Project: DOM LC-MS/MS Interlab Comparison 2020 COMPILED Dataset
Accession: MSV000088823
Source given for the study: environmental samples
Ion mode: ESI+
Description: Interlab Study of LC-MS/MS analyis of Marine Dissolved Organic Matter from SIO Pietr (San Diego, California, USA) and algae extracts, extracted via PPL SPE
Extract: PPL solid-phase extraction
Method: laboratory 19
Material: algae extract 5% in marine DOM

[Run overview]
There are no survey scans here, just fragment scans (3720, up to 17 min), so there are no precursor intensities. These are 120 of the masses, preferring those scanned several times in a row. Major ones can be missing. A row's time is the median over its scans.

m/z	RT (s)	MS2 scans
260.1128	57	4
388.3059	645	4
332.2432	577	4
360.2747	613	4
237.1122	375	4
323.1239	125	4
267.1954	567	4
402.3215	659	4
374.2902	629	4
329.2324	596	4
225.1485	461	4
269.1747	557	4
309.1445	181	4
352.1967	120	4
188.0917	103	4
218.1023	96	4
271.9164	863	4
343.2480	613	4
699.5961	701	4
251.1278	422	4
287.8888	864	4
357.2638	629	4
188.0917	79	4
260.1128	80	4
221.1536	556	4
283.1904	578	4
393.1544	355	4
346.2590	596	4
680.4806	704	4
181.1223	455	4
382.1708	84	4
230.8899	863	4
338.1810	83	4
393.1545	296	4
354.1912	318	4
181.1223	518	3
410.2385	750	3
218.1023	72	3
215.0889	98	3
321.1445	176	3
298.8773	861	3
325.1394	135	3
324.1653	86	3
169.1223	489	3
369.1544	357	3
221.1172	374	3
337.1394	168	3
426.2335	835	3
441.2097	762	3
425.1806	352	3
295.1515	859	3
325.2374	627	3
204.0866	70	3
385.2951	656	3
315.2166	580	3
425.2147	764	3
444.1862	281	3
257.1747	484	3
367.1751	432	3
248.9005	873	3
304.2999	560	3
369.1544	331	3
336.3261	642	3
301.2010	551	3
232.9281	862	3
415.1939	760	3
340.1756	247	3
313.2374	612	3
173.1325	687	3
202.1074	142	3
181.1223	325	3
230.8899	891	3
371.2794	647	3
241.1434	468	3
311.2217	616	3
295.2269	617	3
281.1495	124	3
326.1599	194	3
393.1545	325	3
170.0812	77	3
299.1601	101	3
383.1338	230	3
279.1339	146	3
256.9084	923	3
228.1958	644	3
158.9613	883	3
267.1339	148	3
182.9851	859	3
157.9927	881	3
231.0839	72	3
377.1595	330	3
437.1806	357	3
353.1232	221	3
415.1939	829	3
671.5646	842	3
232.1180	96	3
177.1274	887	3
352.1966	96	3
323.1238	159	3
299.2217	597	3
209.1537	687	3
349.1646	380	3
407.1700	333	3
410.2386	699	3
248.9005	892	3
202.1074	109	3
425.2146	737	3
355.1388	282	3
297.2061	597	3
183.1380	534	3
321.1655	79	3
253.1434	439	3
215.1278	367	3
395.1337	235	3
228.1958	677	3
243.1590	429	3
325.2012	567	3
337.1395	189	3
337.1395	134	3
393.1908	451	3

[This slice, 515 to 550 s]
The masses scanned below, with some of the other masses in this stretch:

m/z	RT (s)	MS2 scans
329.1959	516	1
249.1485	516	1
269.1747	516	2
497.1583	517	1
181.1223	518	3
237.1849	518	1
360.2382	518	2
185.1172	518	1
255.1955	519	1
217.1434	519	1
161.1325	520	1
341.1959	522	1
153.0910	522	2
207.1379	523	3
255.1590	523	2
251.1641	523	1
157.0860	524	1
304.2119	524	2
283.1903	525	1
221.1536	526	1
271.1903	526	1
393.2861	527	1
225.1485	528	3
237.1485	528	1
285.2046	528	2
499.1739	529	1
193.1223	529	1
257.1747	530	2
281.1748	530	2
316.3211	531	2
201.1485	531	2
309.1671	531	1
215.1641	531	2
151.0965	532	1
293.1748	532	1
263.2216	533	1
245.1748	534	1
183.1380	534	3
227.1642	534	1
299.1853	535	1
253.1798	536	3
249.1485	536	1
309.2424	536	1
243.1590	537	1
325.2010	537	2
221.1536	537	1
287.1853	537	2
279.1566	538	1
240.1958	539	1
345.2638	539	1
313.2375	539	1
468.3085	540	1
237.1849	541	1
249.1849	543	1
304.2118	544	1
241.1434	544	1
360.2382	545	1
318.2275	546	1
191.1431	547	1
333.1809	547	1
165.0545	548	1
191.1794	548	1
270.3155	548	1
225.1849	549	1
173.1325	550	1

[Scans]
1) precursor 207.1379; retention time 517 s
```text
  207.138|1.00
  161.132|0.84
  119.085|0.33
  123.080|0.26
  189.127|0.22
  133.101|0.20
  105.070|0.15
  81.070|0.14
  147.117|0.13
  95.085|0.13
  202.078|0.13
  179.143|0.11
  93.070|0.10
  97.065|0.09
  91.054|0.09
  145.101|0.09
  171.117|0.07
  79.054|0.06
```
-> Composition C13H19O2+; not identified further.
Peaks: 79.054 C6H7+ | 81.070 C6H9+ | 91.054 C7H7+ | 93.070 C7H9+ | 95.085 C7H11+ | 97.065 C6H9O+ | 105.070 C8H9+ | 119.085 C9H11+ loss of C4H8O2 | 133.101 C10H13+ loss of C3H6O2 | 145.101 C11H13+ loss of C2H6O2 | 147.117 C11H15+ loss of C2H4O2 | 161.132 C12H17+ loss of CH2O2 | 171.117 C13H15+ loss of 2 H2O | 179.143 C12H19O+ loss of CO | 189.127 C13H17O+ loss of H2O | 207.138 C13H19O2+ precursor

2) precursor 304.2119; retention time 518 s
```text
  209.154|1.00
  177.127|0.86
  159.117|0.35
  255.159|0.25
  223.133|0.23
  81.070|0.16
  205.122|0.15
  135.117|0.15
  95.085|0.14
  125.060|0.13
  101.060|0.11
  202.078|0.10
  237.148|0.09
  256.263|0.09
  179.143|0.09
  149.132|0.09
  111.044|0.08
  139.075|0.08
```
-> Composition C15H30NO5+; not identified further.
Peaks: 81.070 C6H9+ | 95.085 C7H11+ | 101.060 C5H9O2+ | 111.044 C6H7O2+ | 125.060 C7H9O2+ | 135.117 C10H15+ | 139.075 C8H11O2+ | 149.132 C11H17+ | 159.117 C12H15+ | 177.127 C12H17O+ | 179.143 C12H19O+ | 205.122 C13H17O2+ | 209.154 C13H21O2+ | 223.133 C13H19O3+ | 237.148 C14H21O3+ | 255.159 C14H23O4+

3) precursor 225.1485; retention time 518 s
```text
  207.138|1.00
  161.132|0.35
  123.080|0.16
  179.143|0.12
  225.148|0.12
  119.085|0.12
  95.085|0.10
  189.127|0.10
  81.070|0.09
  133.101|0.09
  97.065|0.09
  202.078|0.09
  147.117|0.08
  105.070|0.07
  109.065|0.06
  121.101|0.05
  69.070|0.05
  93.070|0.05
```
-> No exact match. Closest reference: 9a-hydroxy-3,4a,5-trimethyl-5,6,7,8,8a,9-hexahydro-4H-benzo[f][1]benzofuran-2-one, CC1=C2CC3(C)C(C)CCCC3CC2(O)OC1=O ([M+H]+ 251.1642), shifted by -26.0157 (-C2H2). That gives C13H20O3 ([M+H]+). The link is tentative.
Peaks: 69.070 C5H9+ | 81.070 C6H9+ | 93.070 C7H9+ | 95.085 C7H11+ | 97.065 C6H9O+ | 105.070 C8H9+ | 109.065 C7H9O+ | 119.085 C9H11+ | 133.101 C10H13+ loss of C3H8O3 | 147.117 C11H15+ loss of C2H6O3 | 161.132 C12H17+ loss of CH2O2 + H2O | 179.143 C12H19O+ loss of CH2O2 | 189.127 C13H17O+ loss of 2 H2O | 207.138 C13H19O2+ loss of H2O | 225.148 C13H21O3+ precursor

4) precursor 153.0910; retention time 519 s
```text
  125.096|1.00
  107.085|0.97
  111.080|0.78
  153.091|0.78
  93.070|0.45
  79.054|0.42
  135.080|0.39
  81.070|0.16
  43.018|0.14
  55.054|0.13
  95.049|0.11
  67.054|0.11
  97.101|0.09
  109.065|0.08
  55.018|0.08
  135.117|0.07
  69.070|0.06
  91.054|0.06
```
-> Composition C9H13O2+; not identified further. Possibly formed in the source.
Peaks: 43.018 C2H3O+ | 55.018 C3H3O+ loss of C6H10O | 55.054 C4H7+ loss of C5H6O2 | 67.054 C5H7+ loss of C4H6O2 | 69.070 C5H9+ loss of C4H4O2 | 79.054 C6H7+ loss of C3H6O2 | 81.070 C6H9+ loss of C3H4O2 | 91.054 C7H7+ loss of C2H6O2 | 93.070 C7H9+ loss of C2H4O2 | 95.049 C6H7O+ loss of C3H6O | 97.101 C7H13+ loss of C2O2 | 107.085 C8H11+ loss of CH2O2 | 109.065 C7H9O+ loss of C2H4O | 111.080 C7H11O+ loss of C2H2O | 125.096 C8H13O+ loss of CO | 135.080 C9H11O+ loss of H2O | 153.091 C9H13O2+ precursor

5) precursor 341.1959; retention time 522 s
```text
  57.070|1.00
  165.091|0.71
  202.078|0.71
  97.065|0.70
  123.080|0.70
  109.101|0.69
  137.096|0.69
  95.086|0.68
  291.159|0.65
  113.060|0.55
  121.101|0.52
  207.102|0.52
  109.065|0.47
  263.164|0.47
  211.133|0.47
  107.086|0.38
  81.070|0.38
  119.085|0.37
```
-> Tentative composition C18H29O6+.
Peaks: 57.070 C4H9+ | 81.070 C6H9+ | 95.086 C7H11+ | 97.065 C6H9O+ | 107.086 C8H11+ | 109.065 C7H9O+ | 109.101 C8H13+ | 113.060 C6H9O2+ | 119.085 C9H11+ | 137.096 C9H13O+ | 165.091 C10H13O2+ | 207.102 C12H15O3+ | 211.133 C12H19O3+ | 263.164 C16H23O3+ loss of C2H6O3 | 291.159 C17H23O4+

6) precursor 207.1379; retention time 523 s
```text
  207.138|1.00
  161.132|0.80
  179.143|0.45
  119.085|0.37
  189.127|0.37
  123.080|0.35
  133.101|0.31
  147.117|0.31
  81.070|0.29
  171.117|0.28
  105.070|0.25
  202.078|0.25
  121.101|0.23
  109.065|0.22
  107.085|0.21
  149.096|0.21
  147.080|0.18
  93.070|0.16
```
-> Composition C13H19O2+; not identified further.
Peaks: 81.070 C6H9+ | 93.070 C7H9+ | 105.070 C8H9+ | 107.085 C8H11+ | 109.065 C7H9O+ loss of C6H10O | 119.085 C9H11+ loss of C4H8O2 | 133.101 C10H13+ loss of C3H6O2 | 147.080 C10H11O+ loss of C3H8O | 147.117 C11H15+ loss of C2H4O2 | 149.096 C10H13O+ loss of C3H6O | 161.132 C12H17+ loss of CH2O2 | 171.117 C13H15+ loss of 2 H2O | 179.143 C12H19O+ loss of CO | 189.127 C13H17O+ loss of H2O | 207.138 C13H19O2+ precursor

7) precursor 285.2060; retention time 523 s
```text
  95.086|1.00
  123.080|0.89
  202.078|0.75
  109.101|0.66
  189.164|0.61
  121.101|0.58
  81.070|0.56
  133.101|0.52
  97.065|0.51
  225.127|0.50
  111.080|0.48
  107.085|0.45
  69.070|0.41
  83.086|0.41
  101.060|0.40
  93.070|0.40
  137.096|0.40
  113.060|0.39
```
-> Composition C16H29O4+; not identified further.
Peaks: 69.070 C5H9+ | 81.070 C6H9+ | 83.086 C6H11+ | 93.070 C7H9+ | 95.086 C7H11+ | 97.065 C6H9O+ | 101.060 C5H9O2+ | 107.085 C8H11+ | 109.101 C8H13+ | 111.080 C7H11O+ | 113.060 C6H9O2+ | 133.101 C10H13+ | 137.096 C9H13O+ | 189.164 C14H21+

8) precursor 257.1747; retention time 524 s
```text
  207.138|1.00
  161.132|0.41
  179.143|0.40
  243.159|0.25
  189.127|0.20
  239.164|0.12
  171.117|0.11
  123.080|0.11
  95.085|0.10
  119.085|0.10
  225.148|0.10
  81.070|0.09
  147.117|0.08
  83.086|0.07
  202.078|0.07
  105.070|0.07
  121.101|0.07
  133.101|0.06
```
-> Composition C14H25O4+; not identified further.
Peaks: 81.070 C6H9+ | 83.086 C6H11+ | 95.085 C7H11+ | 105.070 C8H9+ | 119.085 C9H11+ | 133.101 C10H13+ | 147.117 C11H15+ | 161.132 C12H17+ | 171.117 C13H15+ | 179.143 C12H19O+ loss of C2H6O3 | 189.127 C13H17O+ | 207.138 C13H19O2+ | 225.148 C13H21O3+ loss of CH4O | 239.164 C14H23O3+ loss of H2O | 243.159 C13H23O4+ loss of CH2

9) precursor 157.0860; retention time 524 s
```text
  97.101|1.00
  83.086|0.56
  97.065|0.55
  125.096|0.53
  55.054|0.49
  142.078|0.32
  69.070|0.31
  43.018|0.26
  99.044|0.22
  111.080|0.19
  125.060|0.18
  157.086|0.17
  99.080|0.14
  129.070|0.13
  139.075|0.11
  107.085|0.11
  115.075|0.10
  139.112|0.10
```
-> Composition C8H13O3+; not identified further. Possibly formed in the source.
Peaks: 43.018 C2H3O+ | 55.054 C4H7+ | 69.070 C5H9+ loss of C3H4O3 | 83.086 C6H11+ loss of C2H2O3 | 97.065 C6H9O+ loss of C2H4O2 | 99.044 C5H7O2+ loss of C3H6O | 99.080 C6H11O+ loss of C2H2O2 | 111.080 C7H11O+ loss of CH2O2 | 115.075 C6H11O2+ loss of C2H2O | 125.060 C7H9O2+ loss of CH4O | 139.075 C8H11O2+ loss of H2O | 157.086 C8H13O3+ precursor

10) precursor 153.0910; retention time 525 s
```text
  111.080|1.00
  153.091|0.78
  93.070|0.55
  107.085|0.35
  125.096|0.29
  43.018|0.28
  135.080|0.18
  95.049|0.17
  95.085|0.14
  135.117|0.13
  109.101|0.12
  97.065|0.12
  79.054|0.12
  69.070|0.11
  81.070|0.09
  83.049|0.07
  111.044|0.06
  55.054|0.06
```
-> Composition C9H13O2+; not identified further.
Peaks: 43.018 C2H3O+ | 55.054 C4H7+ loss of C5H6O2 | 69.070 C5H9+ loss of C4H4O2 | 79.054 C6H7+ loss of C3H6O2 | 81.070 C6H9+ loss of C3H4O2 | 83.049 C5H7O+ loss of C4H6O | 93.070 C7H9+ loss of C2H4O2 | 95.049 C6H7O+ loss of C3H6O | 95.085 C7H11+ loss of C2H2O2 | 97.065 C6H9O+ loss of C3H4O | 107.085 C8H11+ loss of CH2O2 | 109.101 C8H13+ loss of CO2 | 111.044 C6H7O2+ loss of C3H6 | 111.080 C7H11O+ loss of C2H2O | 125.096 C8H13O+ loss of CO | 135.080 C9H11O+ loss of H2O | 153.091 C9H13O2+ precursor

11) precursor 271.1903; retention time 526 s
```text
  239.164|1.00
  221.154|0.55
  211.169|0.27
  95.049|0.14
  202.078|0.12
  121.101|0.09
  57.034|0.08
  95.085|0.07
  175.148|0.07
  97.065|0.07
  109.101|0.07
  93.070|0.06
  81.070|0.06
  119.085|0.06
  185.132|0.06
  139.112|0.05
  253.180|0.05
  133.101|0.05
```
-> Likely formula C15H26O4 ([M+H]+, ion C15H27O4+).
Peaks: 57.034 C3H5O+ | 81.070 C6H9+ | 93.070 C7H9+ | 95.049 C6H7O+ | 95.085 C7H11+ | 97.065 C6H9O+ | 109.101 C8H13+ | 119.085 C9H11+ | 133.101 C10H13+ | 139.112 C9H15O+ | 175.148 C13H19+ | 185.132 C14H17+ | 211.169 C13H23O2+ loss of C2H4O2 | 221.154 C14H21O2+ | 239.164 C14H23O3+ loss of CH4O | 253.180 C15H25O3+ loss of H2O

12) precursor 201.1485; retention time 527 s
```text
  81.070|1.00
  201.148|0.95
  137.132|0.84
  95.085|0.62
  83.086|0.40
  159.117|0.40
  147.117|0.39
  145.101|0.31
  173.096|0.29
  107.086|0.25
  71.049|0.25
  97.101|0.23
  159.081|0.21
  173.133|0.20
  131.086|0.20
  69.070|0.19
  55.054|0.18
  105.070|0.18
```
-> Composition C11H21O3+; not identified further.
Peaks: 55.054 C4H7+ | 69.070 C5H9+ | 71.049 C4H7O+ | 81.070 C6H9+ | 83.086 C6H11+ | 95.085 C7H11+ | 97.101 C7H13+ | 105.070 C8H9+ | 107.086 C8H11+ | 131.086 C10H11+ | 137.132 C10H17+ loss of CH2O2 + H2O | 147.117 C11H15+ loss of 3 H2O | 201.148 C11H21O3+ precursor

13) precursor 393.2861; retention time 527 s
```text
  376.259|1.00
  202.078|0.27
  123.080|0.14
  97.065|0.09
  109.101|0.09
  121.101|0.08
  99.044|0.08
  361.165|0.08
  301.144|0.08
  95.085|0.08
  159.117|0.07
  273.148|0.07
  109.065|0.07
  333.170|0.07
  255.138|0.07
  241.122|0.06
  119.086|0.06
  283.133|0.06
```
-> Tentative composition C21H37N4O3+. This ion alone may not settle the call.
Peaks: 95.085 C7H11+ | 97.065 C6H9O+ | 99.044 C5H7O2+ | 109.065 C7H9O+ | 109.101 C8H13+ | 119.086 C9H11+ | 159.117 C12H15+ | 376.259 C21H34N3O3+ loss of NH3

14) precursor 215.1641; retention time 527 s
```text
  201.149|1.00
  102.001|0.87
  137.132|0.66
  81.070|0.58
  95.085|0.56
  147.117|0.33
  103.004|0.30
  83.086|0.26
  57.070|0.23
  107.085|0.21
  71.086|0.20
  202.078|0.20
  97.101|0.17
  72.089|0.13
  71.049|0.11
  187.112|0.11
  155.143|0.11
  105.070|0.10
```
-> Likely formula C12H22O3 ([M+H]+, ion C12H23O3+).
Peaks: 57.070 C4H9+ | 71.049 C4H7O+ | 71.086 C5H11+ | 81.070 C6H9+ | 83.086 C6H11+ | 95.085 C7H11+ | 97.101 C7H13+ | 105.070 C8H9+ | 107.085 C8H11+ | 137.132 C10H17+ loss of C2H6O3 | 147.117 C11H15+ | 155.143 C10H19O+ loss of C2H4O2 | 201.149 C11H21O3+ loss of CH2

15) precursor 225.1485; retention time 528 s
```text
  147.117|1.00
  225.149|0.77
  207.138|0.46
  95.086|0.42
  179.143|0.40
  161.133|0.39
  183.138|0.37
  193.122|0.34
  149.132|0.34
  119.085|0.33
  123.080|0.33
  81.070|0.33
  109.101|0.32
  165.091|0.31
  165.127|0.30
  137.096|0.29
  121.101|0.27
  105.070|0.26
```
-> Composition C13H21O3+; not identified further.
Peaks: 81.070 C6H9+ | 95.086 C7H11+ | 105.070 C8H9+ | 109.101 C8H13+ | 119.085 C9H11+ | 137.096 C9H13O+ loss of C4H8O2 | 147.117 C11H15+ loss of C2H6O3 | 149.132 C11H17+ loss of C2H4O3 | 161.133 C12H17+ loss of CH2O2 + H2O | 165.091 C10H13O2+ loss of C3H8O | 165.127 C11H17O+ loss of C2H4O2 | 179.143 C12H19O+ loss of CH2O2 | 183.138 C11H19O2+ loss of C2H2O | 193.122 C12H17O2+ loss of CH4O | 207.138 C13H19O2+ loss of H2O | 225.149 C13H21O3+ precursor

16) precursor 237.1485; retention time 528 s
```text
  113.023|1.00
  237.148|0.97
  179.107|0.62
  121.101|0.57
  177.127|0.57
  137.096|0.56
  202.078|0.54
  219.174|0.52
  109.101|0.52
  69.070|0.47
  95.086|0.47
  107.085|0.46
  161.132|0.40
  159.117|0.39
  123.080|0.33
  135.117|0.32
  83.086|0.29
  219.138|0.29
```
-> Composition C14H21O3+; not identified further.
Peaks: 69.070 C5H9+ | 83.086 C6H11+ | 95.086 C7H11+ | 107.085 C8H11+ | 109.101 C8H13+ | 113.023 C5H5O3+ | 135.117 C10H15+ | 137.096 C9H13O+ | 159.117 C12H15+ loss of C2H6O3 | 161.132 C12H17+ loss of C2H4O3 | 177.127 C12H17O+ loss of C2H4O2 | 179.107 C11H15O2+ loss of C3H6O | 219.138 C14H19O2+ loss of H2O | 237.148 C14H21O3+ precursor

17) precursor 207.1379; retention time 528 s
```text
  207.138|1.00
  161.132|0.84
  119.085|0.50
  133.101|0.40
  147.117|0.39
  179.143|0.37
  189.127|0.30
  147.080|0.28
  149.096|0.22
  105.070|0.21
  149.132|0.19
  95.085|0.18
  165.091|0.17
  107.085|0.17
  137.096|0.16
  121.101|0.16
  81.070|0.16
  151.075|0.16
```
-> Composition C13H19O2+; not identified further.
Peaks: 81.070 C6H9+ | 95.085 C7H11+ | 105.070 C8H9+ | 107.085 C8H11+ | 119.085 C9H11+ loss of C4H8O2 | 133.101 C10H13+ loss of C3H6O2 | 137.096 C9H13O+ loss of C4H6O | 147.080 C10H11O+ loss of C3H8O | 147.117 C11H15+ loss of C2H4O2 | 149.096 C10H13O+ loss of C3H6O | 149.132 C11H17+ loss of C2H2O2 | 151.075 C9H11O2+ loss of C4H8 | 161.132 C12H17+ loss of CH2O2 | 165.091 C10H13O2+ loss of C3H6 | 179.143 C12H19O+ loss of CO | 189.127 C13H17O+ loss of H2O | 207.138 C13H19O2+ precursor

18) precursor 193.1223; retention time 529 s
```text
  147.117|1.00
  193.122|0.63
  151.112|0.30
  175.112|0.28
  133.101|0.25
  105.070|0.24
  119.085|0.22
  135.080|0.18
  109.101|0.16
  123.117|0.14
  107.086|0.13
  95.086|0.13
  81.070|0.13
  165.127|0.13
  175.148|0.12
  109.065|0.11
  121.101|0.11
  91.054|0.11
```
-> Composition C12H17O2+; not identified further.
Peaks: 81.070 C6H9+ | 91.054 C7H7+ | 95.086 C7H11+ loss of C5H6O2 | 105.070 C8H9+ loss of C4H8O2 | 107.086 C8H11+ loss of C4H6O2 | 109.065 C7H9O+ loss of C5H8O | 109.101 C8H13+ loss of C4H4O2 | 119.085 C9H11+ loss of C3H6O2 | 123.117 C9H15+ loss of C3H2O2 | 133.101 C10H13+ loss of C2H4O2 | 135.080 C9H11O+ loss of C3H6O | 147.117 C11H15+ loss of CH2O2 | 151.112 C10H15O+ loss of C2H2O | 165.127 C11H17O+ loss of CO | 175.112 C12H15O+ loss of H2O | 193.122 C12H17O2+ precursor

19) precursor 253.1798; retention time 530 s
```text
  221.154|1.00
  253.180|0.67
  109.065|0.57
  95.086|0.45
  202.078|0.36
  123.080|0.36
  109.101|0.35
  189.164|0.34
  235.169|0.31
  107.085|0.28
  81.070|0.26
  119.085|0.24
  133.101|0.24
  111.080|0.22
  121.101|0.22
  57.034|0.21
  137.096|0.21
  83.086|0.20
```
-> Composition C15H25O3+; not identified further.
Peaks: 57.034 C3H5O+ | 81.070 C6H9+ | 83.086 C6H11+ | 95.086 C7H11+ | 107.085 C8H11+ | 109.065 C7H9O+ | 109.101 C8H13+ | 111.080 C7H11O+ | 119.085 C9H11+ | 133.101 C10H13+ | 137.096 C9H13O+ | 189.164 C14H21+ loss of CH2O2 + H2O | 221.154 C14H21O2+ loss of CH4O | 235.169 C15H23O2+ loss of H2O | 253.180 C15H25O3+ precursor

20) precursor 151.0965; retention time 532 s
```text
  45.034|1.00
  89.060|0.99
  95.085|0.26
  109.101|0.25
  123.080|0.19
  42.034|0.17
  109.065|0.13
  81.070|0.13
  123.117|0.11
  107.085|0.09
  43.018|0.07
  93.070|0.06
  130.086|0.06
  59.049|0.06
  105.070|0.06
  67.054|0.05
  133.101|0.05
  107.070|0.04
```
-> Likely formula C6H14O4 ([M+H]+, ion C6H15O4+).
Possible structures for C6H14O4 [M+H]+ (probability): Triethylene glycol, OCCOCCOCCO, p=0.13 | not listed, p=0.87
Peaks: 43.018 C2H3O+ | 45.034 C2H5O+ | 59.049 C3H7O+ loss of C3H8O3 | 67.054 C5H7+ | 89.060 C4H9O2+ loss of C2H6O2

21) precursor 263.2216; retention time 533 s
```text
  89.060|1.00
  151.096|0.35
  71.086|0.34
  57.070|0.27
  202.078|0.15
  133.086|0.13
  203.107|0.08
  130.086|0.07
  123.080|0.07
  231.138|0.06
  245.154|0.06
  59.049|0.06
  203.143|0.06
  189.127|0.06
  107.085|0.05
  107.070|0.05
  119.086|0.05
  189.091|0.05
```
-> Tentatively 2-[2-(2-octoxyethoxy)ethoxy]ethanol, CCCCCCCCOCCOCCOCCO or a related isomer (C14H30O4, [M+H]+). Class: Organooxygen compounds.
Possible structures for C14H30O4 [M+H]+ (probability): 2-[2-(2-octoxyethoxy)ethoxy]ethanol, CCCCCCCCOCCOCCOCCO, p=0.37 | not listed, p=0.63
Peaks: 57.070 C4H9+ | 59.049 C3H7O+ | 71.086 C5H11+ | 107.070 C4H11O3+ | 107.085 C8H11+ | 119.086 C9H11+ | 151.096 C6H15O4+

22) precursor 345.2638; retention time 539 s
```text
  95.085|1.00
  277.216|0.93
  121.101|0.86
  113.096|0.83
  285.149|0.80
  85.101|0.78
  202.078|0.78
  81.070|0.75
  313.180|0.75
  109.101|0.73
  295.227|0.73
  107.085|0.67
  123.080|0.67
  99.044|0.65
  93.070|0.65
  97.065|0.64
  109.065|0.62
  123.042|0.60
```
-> Likely formula C19H36O5 ([M+H]+, ion C19H37O5+).
Peaks: 81.070 C6H9+ | 85.101 C6H13+ | 93.070 C7H9+ | 95.085 C7H11+ | 97.065 C6H9O+ | 99.044 C5H7O2+ | 107.085 C8H11+ | 109.065 C7H9O+ | 109.101 C8H13+ | 113.096 C7H13O+ | 277.216 C18H29O2+ | 295.227 C18H31O3+

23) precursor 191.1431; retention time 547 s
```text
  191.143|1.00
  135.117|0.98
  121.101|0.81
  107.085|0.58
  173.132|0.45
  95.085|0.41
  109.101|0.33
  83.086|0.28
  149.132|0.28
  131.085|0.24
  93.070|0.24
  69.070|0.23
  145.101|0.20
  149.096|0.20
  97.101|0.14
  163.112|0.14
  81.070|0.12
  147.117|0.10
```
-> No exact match. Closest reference: 3-(2-methylpropyl)-3a,4,5,6-tetrahydro-2-benzofuran-1(3h)-one, CC(C)CC1OC(=O)C2=CCCCC21 ([M+H-H2O]+ 177.1274), shifted by +14.0157 (+CH2). That gives C13H19O+. Most simply one more CH2 (methylated form or homolog), position undetermined. The scaffold is a hypothesis.
Peaks: 69.070 C5H9+ | 81.070 C6H9+ | 83.086 C6H11+ | 93.070 C7H9+ loss of C6H10O | 95.085 C7H11+ loss of C6H8O | 97.101 C7H13+ loss of C6H6O | 107.085 C8H11+ loss of C5H8O | 109.101 C8H13+ loss of C5H6O | 131.085 C10H11+ loss of C3H8O | 135.117 C10H15+ loss of C3H4O | 145.101 C11H13+ loss of C2H6O | 147.117 C11H15+ loss of C2H4O | 149.096 C10H13O+ loss of C3H6 | 149.132 C11H17+ loss of C2H2O | 163.112 C11H15O+ loss of C2H4 | 173.132 C13H17+ loss of H2O | 191.143 C13H19O+ precursor

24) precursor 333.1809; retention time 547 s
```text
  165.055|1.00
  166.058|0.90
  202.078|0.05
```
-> Isoxaben, CCC(C)(CC)c1cc(NC(=O)c2c(OC)cccc2OC)on1; C18H24N2O4, [M+H]+. No standard was run.
Possible structures for C18H24N2O4 [M+H]+ (probability): Isoxaben, CCC(C)(CC)c1cc(NC(=O)c2c(OC)cccc2OC)on1, p=0.94 | not listed, p=0.06
Peaks: 165.055 C9H9O3+ (piece *C(=O)c1c(OC)cccc1OC)

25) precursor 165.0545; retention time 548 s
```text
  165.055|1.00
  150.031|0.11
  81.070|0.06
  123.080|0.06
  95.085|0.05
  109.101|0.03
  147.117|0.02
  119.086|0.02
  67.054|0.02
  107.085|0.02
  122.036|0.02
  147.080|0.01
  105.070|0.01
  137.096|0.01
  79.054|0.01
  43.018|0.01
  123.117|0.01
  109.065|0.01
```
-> Composition C9H9O3+; not identified further.
Peaks: 43.018 C2H3O+ | 67.054 C5H7+ loss of C4H2O3 | 79.054 C6H7+ loss of C3H2O3 | 81.070 C6H9+ loss of C3O3 | 109.065 C7H9O+ loss of C2O2 | 122.036 C7H6O2+• | 150.031 C8H6O3+• | 165.055 C9H9O3+ precursor

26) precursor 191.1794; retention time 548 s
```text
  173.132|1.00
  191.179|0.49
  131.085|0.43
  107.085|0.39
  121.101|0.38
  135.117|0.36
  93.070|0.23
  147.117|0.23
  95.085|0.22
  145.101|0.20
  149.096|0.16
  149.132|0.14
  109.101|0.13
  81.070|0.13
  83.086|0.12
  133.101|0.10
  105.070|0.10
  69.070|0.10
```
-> Composition C14H23+; not identified further.
Peaks: 69.070 C5H9+ | 81.070 C6H9+ | 83.086 C6H11+ | 93.070 C7H9+ loss of C7H14 | 95.085 C7H11+ loss of C7H12 | 105.070 C8H9+ loss of C6H14 | 107.085 C8H11+ loss of C6H12 | 109.101 C8H13+ loss of C6H10 | 133.101 C10H13+ loss of C4H10 | 135.117 C10H15+ loss of C4H8 | 147.117 C11H15+ loss of C3H8 | 149.132 C11H17+ loss of C3H6 | 191.179 C14H23+ precursor

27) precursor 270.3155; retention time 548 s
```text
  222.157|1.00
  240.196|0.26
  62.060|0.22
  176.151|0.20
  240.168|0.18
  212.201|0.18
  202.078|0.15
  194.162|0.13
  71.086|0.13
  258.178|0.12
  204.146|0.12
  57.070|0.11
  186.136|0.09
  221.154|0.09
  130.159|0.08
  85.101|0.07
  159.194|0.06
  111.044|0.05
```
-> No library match. No confident formula. Fragments with one fitting formula: 130.159 C8H20N+, 85.101 C6H13+, 71.086 C5H11+, 62.060 C2H8NO+, 57.070 C4H9+.

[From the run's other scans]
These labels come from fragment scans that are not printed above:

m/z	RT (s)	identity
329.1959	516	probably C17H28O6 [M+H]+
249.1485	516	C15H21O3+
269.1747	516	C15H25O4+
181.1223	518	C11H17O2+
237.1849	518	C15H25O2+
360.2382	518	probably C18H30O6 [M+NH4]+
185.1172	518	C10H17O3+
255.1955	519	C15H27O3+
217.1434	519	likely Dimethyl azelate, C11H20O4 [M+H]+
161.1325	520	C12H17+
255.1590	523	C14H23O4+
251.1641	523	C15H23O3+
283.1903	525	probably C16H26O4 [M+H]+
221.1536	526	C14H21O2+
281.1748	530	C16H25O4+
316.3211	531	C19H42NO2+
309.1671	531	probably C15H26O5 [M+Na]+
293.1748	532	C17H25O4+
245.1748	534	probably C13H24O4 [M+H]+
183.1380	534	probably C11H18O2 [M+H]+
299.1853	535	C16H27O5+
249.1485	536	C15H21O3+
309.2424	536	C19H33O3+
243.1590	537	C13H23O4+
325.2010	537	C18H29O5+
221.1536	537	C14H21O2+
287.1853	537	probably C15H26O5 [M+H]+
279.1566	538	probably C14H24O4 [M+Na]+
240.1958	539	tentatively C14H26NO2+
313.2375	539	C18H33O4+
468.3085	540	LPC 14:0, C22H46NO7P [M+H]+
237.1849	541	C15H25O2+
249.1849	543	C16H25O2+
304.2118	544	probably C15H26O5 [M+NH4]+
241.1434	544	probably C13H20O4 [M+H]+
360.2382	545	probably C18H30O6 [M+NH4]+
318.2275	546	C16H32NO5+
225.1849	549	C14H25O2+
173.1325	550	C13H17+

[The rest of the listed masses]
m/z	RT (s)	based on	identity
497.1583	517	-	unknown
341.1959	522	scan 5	tentatively C18H29O6+
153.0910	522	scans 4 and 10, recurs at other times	C9H13O2+ (perhaps background, or a peak's tail)
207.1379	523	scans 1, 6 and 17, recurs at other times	C13H19O2+ (perhaps background, or a peak's tail)
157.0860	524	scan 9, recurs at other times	C8H13O3+ (perhaps background, or a peak's tail)
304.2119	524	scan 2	C15H30NO5+
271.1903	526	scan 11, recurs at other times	probably C15H26O4 [M+H]+ (perhaps background, or a peak's tail)
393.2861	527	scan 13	tentatively C21H37N4O3+
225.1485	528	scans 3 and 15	probably C13H20O3 [M+H]+
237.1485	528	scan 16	C14H21O3+
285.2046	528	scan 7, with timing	C16H29O4+, though it may just be [M+Na]+ of the molecule that gives 263.2216 (tentatively 2-[2-(2-octoxyethoxy)ethoxy]ethanol or an isomer), usually a lab contaminant
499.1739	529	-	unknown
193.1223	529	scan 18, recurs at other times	C12H17O2+ (perhaps background, or a peak's tail)
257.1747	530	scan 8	C14H25O4+, in a PEG-type series, so probably a contaminant
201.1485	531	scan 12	C11H21O3+
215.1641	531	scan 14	probably C12H22O3 [M+H]+
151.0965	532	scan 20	probably C6H14O4 [M+H]+
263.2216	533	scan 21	tentatively 2-[2-(2-octoxyethoxy)ethoxy]ethanol or an isomer, C14H30O4 [M+H]+, usually a lab contaminant
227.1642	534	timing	probably [M+H-H2O]+ of the molecule that gives 245.1748 (C13H24O4)
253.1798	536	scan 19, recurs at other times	C15H25O3+ (perhaps background, or a peak's tail)
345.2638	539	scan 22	probably C19H36O5 [M+H]+
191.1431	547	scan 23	C13H19O+
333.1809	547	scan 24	Isoxaben, C18H24N2O4 [M+H]+
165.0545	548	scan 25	C9H9O3+
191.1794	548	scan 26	C14H23+
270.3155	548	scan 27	unknown

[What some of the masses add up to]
- At 534 s, 2 masses probably come from one molecule, C13H24O4: 245.1748 [M+H]+ and 227.1642 [M+H-H2O]+.